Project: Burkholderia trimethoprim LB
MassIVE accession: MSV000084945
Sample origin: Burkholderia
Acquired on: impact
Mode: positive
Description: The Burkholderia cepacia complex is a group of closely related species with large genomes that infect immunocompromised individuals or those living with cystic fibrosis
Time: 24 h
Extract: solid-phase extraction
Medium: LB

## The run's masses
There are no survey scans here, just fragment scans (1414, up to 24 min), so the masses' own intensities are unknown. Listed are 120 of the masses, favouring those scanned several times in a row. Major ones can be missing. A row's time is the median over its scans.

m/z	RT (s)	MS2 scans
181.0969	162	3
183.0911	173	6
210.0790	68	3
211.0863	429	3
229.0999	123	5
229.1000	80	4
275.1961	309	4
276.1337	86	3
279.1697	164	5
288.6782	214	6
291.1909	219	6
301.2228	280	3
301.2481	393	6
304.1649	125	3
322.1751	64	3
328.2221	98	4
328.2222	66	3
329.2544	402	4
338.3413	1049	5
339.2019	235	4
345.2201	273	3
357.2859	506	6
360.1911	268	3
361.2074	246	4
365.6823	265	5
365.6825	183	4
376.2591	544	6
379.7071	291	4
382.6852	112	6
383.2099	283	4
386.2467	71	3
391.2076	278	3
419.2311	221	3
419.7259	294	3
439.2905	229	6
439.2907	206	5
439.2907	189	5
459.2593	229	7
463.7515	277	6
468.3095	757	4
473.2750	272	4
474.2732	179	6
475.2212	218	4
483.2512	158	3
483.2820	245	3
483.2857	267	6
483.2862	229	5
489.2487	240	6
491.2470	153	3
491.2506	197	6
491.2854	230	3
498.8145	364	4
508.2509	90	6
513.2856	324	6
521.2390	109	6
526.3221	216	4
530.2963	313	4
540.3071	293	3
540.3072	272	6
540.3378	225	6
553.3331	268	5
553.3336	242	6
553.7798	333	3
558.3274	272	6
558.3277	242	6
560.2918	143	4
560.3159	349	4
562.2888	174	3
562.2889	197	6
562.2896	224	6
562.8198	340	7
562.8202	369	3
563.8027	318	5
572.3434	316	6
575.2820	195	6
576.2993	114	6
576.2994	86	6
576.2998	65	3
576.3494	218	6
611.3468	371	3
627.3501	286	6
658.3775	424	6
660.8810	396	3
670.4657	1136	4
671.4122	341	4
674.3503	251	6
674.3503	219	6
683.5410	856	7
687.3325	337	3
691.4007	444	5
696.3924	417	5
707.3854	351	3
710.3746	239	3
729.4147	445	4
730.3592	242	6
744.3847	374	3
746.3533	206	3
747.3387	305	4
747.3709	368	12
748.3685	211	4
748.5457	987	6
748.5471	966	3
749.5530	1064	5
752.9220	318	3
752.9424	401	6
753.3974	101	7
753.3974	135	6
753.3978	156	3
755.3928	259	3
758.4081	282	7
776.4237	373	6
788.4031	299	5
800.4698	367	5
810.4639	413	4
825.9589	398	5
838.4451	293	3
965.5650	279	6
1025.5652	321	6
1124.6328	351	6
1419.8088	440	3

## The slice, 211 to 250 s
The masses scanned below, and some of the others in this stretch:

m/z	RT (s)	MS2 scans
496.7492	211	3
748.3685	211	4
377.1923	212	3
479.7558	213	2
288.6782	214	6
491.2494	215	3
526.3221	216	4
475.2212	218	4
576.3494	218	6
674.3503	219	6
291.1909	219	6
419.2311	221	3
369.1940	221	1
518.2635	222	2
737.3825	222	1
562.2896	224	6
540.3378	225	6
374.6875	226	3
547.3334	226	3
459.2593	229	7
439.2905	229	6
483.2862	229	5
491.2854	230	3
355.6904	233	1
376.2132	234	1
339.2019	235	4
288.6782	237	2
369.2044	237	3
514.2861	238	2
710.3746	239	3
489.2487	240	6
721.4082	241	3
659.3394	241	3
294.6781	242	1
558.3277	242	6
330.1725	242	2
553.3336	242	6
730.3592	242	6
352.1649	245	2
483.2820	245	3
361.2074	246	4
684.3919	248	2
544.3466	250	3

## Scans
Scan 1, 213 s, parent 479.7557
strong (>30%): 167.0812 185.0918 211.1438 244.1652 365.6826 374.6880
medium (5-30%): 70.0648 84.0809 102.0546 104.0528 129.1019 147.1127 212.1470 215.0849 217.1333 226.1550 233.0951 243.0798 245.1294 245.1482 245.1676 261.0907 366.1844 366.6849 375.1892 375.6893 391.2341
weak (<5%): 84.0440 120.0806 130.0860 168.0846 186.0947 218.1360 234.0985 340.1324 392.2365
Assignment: Low-mass fragments fit 147.1127 C6H15N2O2+, 102.0546 C4H8NO2+, 84.0809 C5H10N+, 70.0648 C4H8N+. Commonly read as 70.0648 (proline immonium), though other structures fit.

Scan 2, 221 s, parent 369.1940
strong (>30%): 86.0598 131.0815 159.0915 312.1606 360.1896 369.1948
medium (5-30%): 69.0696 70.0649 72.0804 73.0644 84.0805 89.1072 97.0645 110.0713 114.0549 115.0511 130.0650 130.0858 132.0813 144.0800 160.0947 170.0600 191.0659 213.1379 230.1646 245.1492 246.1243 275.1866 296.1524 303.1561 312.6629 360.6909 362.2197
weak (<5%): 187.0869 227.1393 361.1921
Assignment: Low-mass fragments fit 159.0915 C10H11N2+, 144.0800 C10H10N+, 132.0813 C9H10N+, 131.0815 C5H11N2O2+, 130.0650 C9H8N+, 114.0549 C5H8NO2+, 110.0713 C5H8N3+, 89.1072 C4H13N2+, 86.0598 C4H8NO+, 84.0805 C5H10N+, 72.0804 C4H10N+, 70.0649 C4H8N+, 69.0696 C5H9+. Commonly read as 159.0915 (tryptophan immonium), 130.0650 (indole methylene), 70.0649 (proline immonium), though other structures fit.

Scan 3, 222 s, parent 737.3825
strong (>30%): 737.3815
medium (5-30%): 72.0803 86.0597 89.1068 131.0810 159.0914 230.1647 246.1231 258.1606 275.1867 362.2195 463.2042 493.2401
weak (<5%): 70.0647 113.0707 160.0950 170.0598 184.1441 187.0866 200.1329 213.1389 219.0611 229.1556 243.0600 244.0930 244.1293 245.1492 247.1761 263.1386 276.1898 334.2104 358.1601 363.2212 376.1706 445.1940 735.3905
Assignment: Low-mass fragments fit 159.0914 C10H11N2+, 131.0810 C5H11N2O2+, 113.0707 C5H9N2O+, 89.1068 C4H13N2+, 86.0597 C4H8NO+, 72.0803 C4H10N+, 70.0647 C4H8N+. Commonly read as 159.0914 (tryptophan immonium), though other structures fit.

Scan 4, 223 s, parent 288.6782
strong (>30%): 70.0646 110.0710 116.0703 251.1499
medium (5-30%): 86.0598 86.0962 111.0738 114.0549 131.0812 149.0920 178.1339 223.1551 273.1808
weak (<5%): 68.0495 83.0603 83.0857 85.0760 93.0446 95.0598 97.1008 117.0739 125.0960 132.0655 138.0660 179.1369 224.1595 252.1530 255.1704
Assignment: Low-mass fragments fit 86.0962 C5H12N+, 86.0598 C4H8NO+, 70.0646 C4H8N+. Commonly read as 86.0962 (leucine or isoleucine immonium), 70.0646 (proline immonium), though other structures fit.

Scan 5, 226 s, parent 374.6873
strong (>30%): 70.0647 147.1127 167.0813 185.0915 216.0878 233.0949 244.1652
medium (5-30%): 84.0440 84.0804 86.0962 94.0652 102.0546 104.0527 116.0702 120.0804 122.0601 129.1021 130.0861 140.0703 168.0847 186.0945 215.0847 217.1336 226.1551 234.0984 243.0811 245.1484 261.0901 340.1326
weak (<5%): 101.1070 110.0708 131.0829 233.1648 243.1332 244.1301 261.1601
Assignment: Low-mass fragments fit 147.1127 C6H15N2O2+, 122.0601 C7H8NO+, 116.0702 C5H10NO2+, 102.0546 C4H8NO2+, 94.0652 C6H8N+, 86.0962 C5H12N+, 84.0804 C5H10N+, 84.0440 C4H6NO+, 70.0647 C4H8N+. Commonly read as 84.0804 (lysine or pipecolate immonium), 84.0440 (glutamate or glutamine fragment), 70.0647 (proline immonium), though other structures fit.

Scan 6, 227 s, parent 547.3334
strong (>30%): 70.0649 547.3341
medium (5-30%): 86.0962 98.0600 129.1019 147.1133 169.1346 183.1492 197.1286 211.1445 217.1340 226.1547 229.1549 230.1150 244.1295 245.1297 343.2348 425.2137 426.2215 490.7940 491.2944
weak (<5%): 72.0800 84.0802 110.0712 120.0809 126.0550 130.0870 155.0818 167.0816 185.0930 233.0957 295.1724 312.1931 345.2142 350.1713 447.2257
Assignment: Low-mass fragments fit 167.0816 C8H11N2O2+, 130.0870 C6H12NO2+, 126.0550 C6H8NO2+, 110.0712 C5H8N3+, 98.0600 C5H8NO+, 86.0962 C5H12N+, 84.0802 C5H10N+, 72.0800 C4H10N+, 70.0649 C4H8N+. Commonly read as 86.0962 (leucine or isoleucine immonium), 70.0649 (proline immonium), though other structures fit.

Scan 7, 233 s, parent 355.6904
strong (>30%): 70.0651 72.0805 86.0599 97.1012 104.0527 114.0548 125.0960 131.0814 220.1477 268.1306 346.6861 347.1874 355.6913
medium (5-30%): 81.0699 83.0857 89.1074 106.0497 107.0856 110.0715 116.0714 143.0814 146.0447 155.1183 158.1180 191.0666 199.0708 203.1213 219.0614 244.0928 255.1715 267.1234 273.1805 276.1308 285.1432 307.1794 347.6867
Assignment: Low-mass fragments fit 155.1183 C8H15N2O+, 143.0814 C6H11N2O2+, 131.0814 C5H11N2O2+, 114.0548 C5H8NO2+, 107.0856 C8H11+, 106.0497 C3H8NO3+, 97.1012 C7H13+, 89.1074 C4H13N2+, 86.0599 C4H8NO+, 83.0857 C6H11+, 81.0699 C6H9+, 72.0805 C4H10N+, 70.0651 C4H8N+. Commonly read as 70.0651 (proline immonium), though other structures fit.

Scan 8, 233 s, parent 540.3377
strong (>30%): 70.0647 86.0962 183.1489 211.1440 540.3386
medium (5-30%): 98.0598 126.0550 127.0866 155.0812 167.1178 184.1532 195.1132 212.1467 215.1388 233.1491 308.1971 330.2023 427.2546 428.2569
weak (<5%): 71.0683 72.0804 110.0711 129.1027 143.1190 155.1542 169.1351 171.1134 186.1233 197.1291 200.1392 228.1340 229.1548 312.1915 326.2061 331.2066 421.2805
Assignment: [M+H]+ of C26H45N5O7; a weak lead is CCC(C)C(N)C(=O)N1CCCC1C(=O)N1CCCC1C(=O)NC(CC(C)C)C(=O)NC(C(=O)O)C(C)O or something close to it. (p = 0.52). Likely class: Polypeptides.
Peaks: m/z 540.3386 precursor; m/z 427.2546 C20H35N4O6+; m/z 421.2805 C22H37N4O4+; m/z 330.2023 C15H28N3O5+; m/z 326.2061 C16H28N3O4+; m/z 312.1915 C15H26N3O4+; m/z 308.1971 C16H26N3O3+; m/z 233.1491 C10H21N2O4+; m/z 229.1548 C11H21N2O3+; m/z 215.1388 C10H19N2O3+; m/z 211.1440 C11H19N2O2+; m/z 200.1392 C9H18N3O2+; m/z 197.1291 C10H17N2O2+; m/z 195.1132 C10H15N2O2+; m/z 186.1233 C8H16N3O2+; m/z 183.1489 C10H19N2O+; m/z 167.1178 C9H15N2O+; m/z 155.0812 C7H11N2O2+; m/z 129.1027 C6H13N2O+; m/z 127.0866 C6H11N2O+; m/z 126.0550 C6H8NO2+; m/z 110.0711 C5H8N3+; m/z 98.0598 C5H8NO+; m/z 86.0962 C5H12N+; m/z 70.0647 C4H8N+
Possible structures for C26H45N5O7 [M+H]+ (probability): CCC(C)C(N)C(=O)N1CCCC1C(=O)N1CCCC1C(=O)NC(CC(C)C)C(=O)NC(C(=O)O)C(C)O, p=0.28; CCC(C)C(N)C(=O)N1CCCC1C(=O)N1CCCC1C(=O)NC(C(=O)NC(C(=O)O)C(C)O)C(C)CC (in silico), p=0.03; CC(C)CC(N)C(=O)N1CCCC1C(=O)N1CCCC1C(=O)NC(CC(C)C)C(=O)NC(C(=O)O)C(C)O (in silico), p=0.03; something else, p=0.66

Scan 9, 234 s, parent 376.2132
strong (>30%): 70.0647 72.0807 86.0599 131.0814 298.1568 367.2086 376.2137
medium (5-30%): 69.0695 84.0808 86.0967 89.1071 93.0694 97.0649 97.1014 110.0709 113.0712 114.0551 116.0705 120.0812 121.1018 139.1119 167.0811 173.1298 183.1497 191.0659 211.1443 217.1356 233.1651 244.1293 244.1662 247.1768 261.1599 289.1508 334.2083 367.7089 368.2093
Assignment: Low-mass fragments fit 139.1119 C9H15O+, 131.0814 C5H11N2O2+, 121.1018 C9H13+, 116.0705 C5H10NO2+, 114.0551 C5H8NO2+, 113.0712 C5H9N2O+, 110.0709 C5H8N3+, 97.1014 C7H13+, 97.0649 C6H9O+, 93.0694 C7H9+, 89.1071 C4H13N2+, 86.0967 C5H12N+, 86.0599 C4H8NO+, 84.0808 C5H10N+, 72.0807 C4H10N+, 70.0647 C4H8N+, 69.0695 C5H9+. Commonly read as 110.0709 (histidine immonium), 86.0967 (leucine or isoleucine immonium), 84.0808 (lysine or pipecolate immonium), though other structures fit.

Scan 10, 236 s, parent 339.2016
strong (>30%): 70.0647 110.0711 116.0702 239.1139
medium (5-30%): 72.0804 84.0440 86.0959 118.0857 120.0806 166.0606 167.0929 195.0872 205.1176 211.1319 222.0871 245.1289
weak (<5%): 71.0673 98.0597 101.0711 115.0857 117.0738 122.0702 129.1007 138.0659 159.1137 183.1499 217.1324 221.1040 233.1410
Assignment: Low-mass fragments fit 118.0857 C5H12NO2+, 116.0702 C5H10NO2+, 110.0711 C5H8N3+, 86.0959 C5H12N+, 84.0440 C4H6NO+, 72.0804 C4H10N+, 70.0647 C4H8N+. Commonly read as 110.0711 (histidine immonium), 86.0959 (leucine or isoleucine immonium), 70.0647 (proline immonium), though other structures fit. Formula candidates: C16H27N4O4+, score 0.44.

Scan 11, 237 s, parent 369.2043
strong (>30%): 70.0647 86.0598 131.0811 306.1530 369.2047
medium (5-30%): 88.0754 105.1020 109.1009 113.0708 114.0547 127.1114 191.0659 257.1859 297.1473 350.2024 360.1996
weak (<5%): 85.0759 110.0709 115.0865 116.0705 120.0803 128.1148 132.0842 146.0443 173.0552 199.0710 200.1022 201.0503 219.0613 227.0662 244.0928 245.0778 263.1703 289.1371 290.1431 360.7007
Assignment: Low-mass fragments fit 131.0811 C5H11N2O2+, 116.0705 C5H10NO2+, 115.0865 C5H11N2O+, 114.0547 C5H8NO2+, 113.0708 C5H9N2O+, 110.0709 C5H8N3+, 109.1009 C8H13+, 105.1020 C4H13N2O+, 88.0754 C4H10NO+, 86.0598 C4H8NO+, 70.0647 C4H8N+. Commonly read as 70.0647 (proline immonium), though other structures fit.

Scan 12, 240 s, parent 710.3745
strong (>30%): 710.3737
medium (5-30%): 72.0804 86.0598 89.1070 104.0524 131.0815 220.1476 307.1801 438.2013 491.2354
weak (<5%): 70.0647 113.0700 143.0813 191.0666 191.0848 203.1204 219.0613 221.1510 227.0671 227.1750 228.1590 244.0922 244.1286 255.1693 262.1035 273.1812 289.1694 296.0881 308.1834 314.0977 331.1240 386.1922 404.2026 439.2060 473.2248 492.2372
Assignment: Ion C29H56N7O11S+, likely [M+H]+ of C29H55N7O11S; structure open. (p = 0.76).
Peaks: m/z 710.3737 precursor; m/z 473.2248 C20H33N4O9+; m/z 438.2013 C16H32N5O7S+; m/z 404.2026 C17H30N3O8+; m/z 255.1693 C13H23N2O3+; m/z 244.1286 C10H18N3O4+; m/z 244.0922 C9H14N3O5+; m/z 228.1590 C12H22NO3+; m/z 227.1750 C12H23N2O2+; m/z 220.1476 C9H22N3OS+; m/z 203.1204 C9H19N2OS+; m/z 143.0813 C6H11N2O2+; m/z 131.0815 C5H11N2O2+; m/z 113.0700 C5H9N2O+; m/z 104.0524 C4H10NS+; m/z 89.1070 C4H13N2+; m/z 86.0598 C4H8NO+; m/z 72.0804 C4H10N+; m/z 70.0647 C4H8N+

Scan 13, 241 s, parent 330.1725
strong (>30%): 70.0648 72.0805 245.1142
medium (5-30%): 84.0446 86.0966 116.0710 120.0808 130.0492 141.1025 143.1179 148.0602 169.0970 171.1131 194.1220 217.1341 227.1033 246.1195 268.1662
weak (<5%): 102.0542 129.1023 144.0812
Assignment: Low-mass fragments fit 130.0492 C5H8NO3+, 116.0710 C5H10NO2+, 86.0966 C5H12N+, 84.0446 C4H6NO+, 72.0805 C4H10N+, 70.0648 C4H8N+. Commonly read as 70.0648 (proline immonium), though other structures fit.

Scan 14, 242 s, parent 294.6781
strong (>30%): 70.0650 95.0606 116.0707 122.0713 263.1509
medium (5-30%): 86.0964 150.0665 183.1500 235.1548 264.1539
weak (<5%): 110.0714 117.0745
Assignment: Low-mass fragments fit 86.0964 C5H12N+, 70.0650 C4H8N+. Commonly read as 86.0964 (leucine or isoleucine immonium), 70.0650 (proline immonium), though other structures fit.

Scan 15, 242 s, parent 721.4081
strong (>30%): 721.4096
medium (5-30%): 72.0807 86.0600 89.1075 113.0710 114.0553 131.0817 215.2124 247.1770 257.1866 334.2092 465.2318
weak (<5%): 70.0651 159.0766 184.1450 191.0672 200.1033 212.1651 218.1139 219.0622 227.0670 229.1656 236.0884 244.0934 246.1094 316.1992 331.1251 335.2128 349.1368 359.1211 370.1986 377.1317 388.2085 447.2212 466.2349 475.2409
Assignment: Ion formula probably C30H57N8O12+. (p = 0.61).
Peaks: m/z 721.4096 precursor; m/z 475.2409 C20H35N4O9+; m/z 334.2092 C13H28N5O5+; m/z 257.1866 C13H25N2O3+; m/z 247.1770 C10H23N4O3+; m/z 229.1656 C10H21N4O2+; m/z 215.2124 C12H27N2O+; m/z 212.1651 C12H22NO2+; m/z 200.1033 C8H14N3O3+; m/z 184.1450 C9H18N3O+; m/z 159.0766 C6H11N2O3+; m/z 131.0817 C5H11N2O2+; m/z 114.0553 C5H8NO2+; m/z 113.0710 C5H9N2O+; m/z 89.1075 C4H13N2+; m/z 86.0600 C4H8NO+; m/z 72.0807 C4H10N+; m/z 70.0651 C4H8N+

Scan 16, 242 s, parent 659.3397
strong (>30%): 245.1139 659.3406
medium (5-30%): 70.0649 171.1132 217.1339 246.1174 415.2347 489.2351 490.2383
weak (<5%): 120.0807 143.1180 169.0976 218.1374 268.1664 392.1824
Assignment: Likely CC(NC(=O)C(N)C(C)C)C(=O)N1CCCC1C(=O)NC(Cc1ccccc1)C(=O)N1CCCC1C(=O)NC(CCC(=O)O)C(=O)O or a close isomer (C32H46N6O9, [M+H]+). (p = 0.79). Likely class: Carboxylic acids and derivatives.
Peaks: m/z 659.3406 precursor; m/z 489.2351 C24H33N4O7+; m/z 415.2347 C22H31N4O4+; m/z 217.1339 C13H17N2O+; m/z 171.1132 C8H15N2O2+; m/z 169.0976 C8H13N2O2+; m/z 70.0649 C4H8N+

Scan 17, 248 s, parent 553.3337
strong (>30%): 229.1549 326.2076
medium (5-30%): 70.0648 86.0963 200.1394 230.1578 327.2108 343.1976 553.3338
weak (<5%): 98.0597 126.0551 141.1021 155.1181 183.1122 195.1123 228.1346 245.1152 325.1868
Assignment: [M+H]+ of C26H44N6O7; a weak lead is CCC(C)C(NC(=O)C(N)CC(N)=O)C(=O)N1CCCC1C(=O)N1CCCC1C(=O)NC(CC(C)C)C(=O)O or something close to it. (p = 0.53). Likely class: Polypeptides.
Peaks: m/z 553.3338 precursor; m/z 343.1976 C15H27N4O5+; m/z 326.2076 C16H28N3O4+; m/z 325.1868 C15H25N4O4+; m/z 229.1549 C11H21N2O3+; m/z 200.1394 C9H18N3O2+; m/z 183.1122 C9H15N2O2+; m/z 155.1181 C8H15N2O+; m/z 86.0963 C5H12N+; m/z 70.0648 C4H8N+

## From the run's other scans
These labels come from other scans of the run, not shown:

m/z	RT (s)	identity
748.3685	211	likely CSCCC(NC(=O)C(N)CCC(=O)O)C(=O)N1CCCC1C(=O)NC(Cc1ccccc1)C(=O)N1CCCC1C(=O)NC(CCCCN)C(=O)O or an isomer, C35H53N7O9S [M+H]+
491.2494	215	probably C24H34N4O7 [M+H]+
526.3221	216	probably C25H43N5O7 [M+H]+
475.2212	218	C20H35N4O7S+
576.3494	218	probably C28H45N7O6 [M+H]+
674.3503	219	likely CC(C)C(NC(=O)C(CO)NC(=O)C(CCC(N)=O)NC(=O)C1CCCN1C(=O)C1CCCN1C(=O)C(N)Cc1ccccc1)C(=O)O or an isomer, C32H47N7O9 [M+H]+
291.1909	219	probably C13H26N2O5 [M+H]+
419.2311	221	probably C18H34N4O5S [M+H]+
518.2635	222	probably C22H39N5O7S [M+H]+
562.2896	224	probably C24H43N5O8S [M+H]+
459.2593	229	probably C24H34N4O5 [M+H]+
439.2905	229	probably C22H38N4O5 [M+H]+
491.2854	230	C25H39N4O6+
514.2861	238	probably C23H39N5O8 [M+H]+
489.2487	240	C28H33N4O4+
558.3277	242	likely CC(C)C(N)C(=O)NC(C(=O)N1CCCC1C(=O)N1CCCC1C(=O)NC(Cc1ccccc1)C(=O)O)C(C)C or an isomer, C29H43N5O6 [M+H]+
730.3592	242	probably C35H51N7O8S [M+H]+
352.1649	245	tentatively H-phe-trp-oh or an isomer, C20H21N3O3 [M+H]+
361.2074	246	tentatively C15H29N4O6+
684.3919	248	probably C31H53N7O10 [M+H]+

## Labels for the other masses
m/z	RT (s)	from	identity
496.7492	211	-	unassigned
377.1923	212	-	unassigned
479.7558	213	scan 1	unassigned
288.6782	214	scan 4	unassigned
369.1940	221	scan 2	unassigned
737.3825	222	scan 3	unassigned
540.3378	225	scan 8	tentatively CCC(C)C(N)C(=O)N1CCCC1C(=O)N1CCCC1C(=O)NC(CC(C)C)C(=O)NC(C(=O)O)C(C)O or an isomer, C26H45N5O7 [M+H]+
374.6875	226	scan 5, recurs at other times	unassigned (perhaps background, or a peak's tail)
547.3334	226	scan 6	unassigned
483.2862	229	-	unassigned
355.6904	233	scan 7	unassigned
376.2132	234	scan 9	unassigned
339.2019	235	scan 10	unassigned
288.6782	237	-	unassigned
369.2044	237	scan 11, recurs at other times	unassigned (perhaps background, or a peak's tail)
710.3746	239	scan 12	probably C29H55N7O11S [M+H]+
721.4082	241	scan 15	tentatively C30H57N8O12+
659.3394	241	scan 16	likely CC(NC(=O)C(N)C(C)C)C(=O)N1CCCC1C(=O)NC(Cc1ccccc1)C(=O)N1CCCC1C(=O)NC(CCC(=O)O)C(=O)O or an isomer, C32H46N6O9 [M+H]+
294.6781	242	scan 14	unassigned
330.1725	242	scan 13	unassigned
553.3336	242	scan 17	tentatively CCC(C)C(NC(=O)C(N)CC(N)=O)C(=O)N1CCCC1C(=O)N1CCCC1C(=O)NC(CC(C)C)C(=O)O or an isomer, C26H44N6O7 [M+H]+
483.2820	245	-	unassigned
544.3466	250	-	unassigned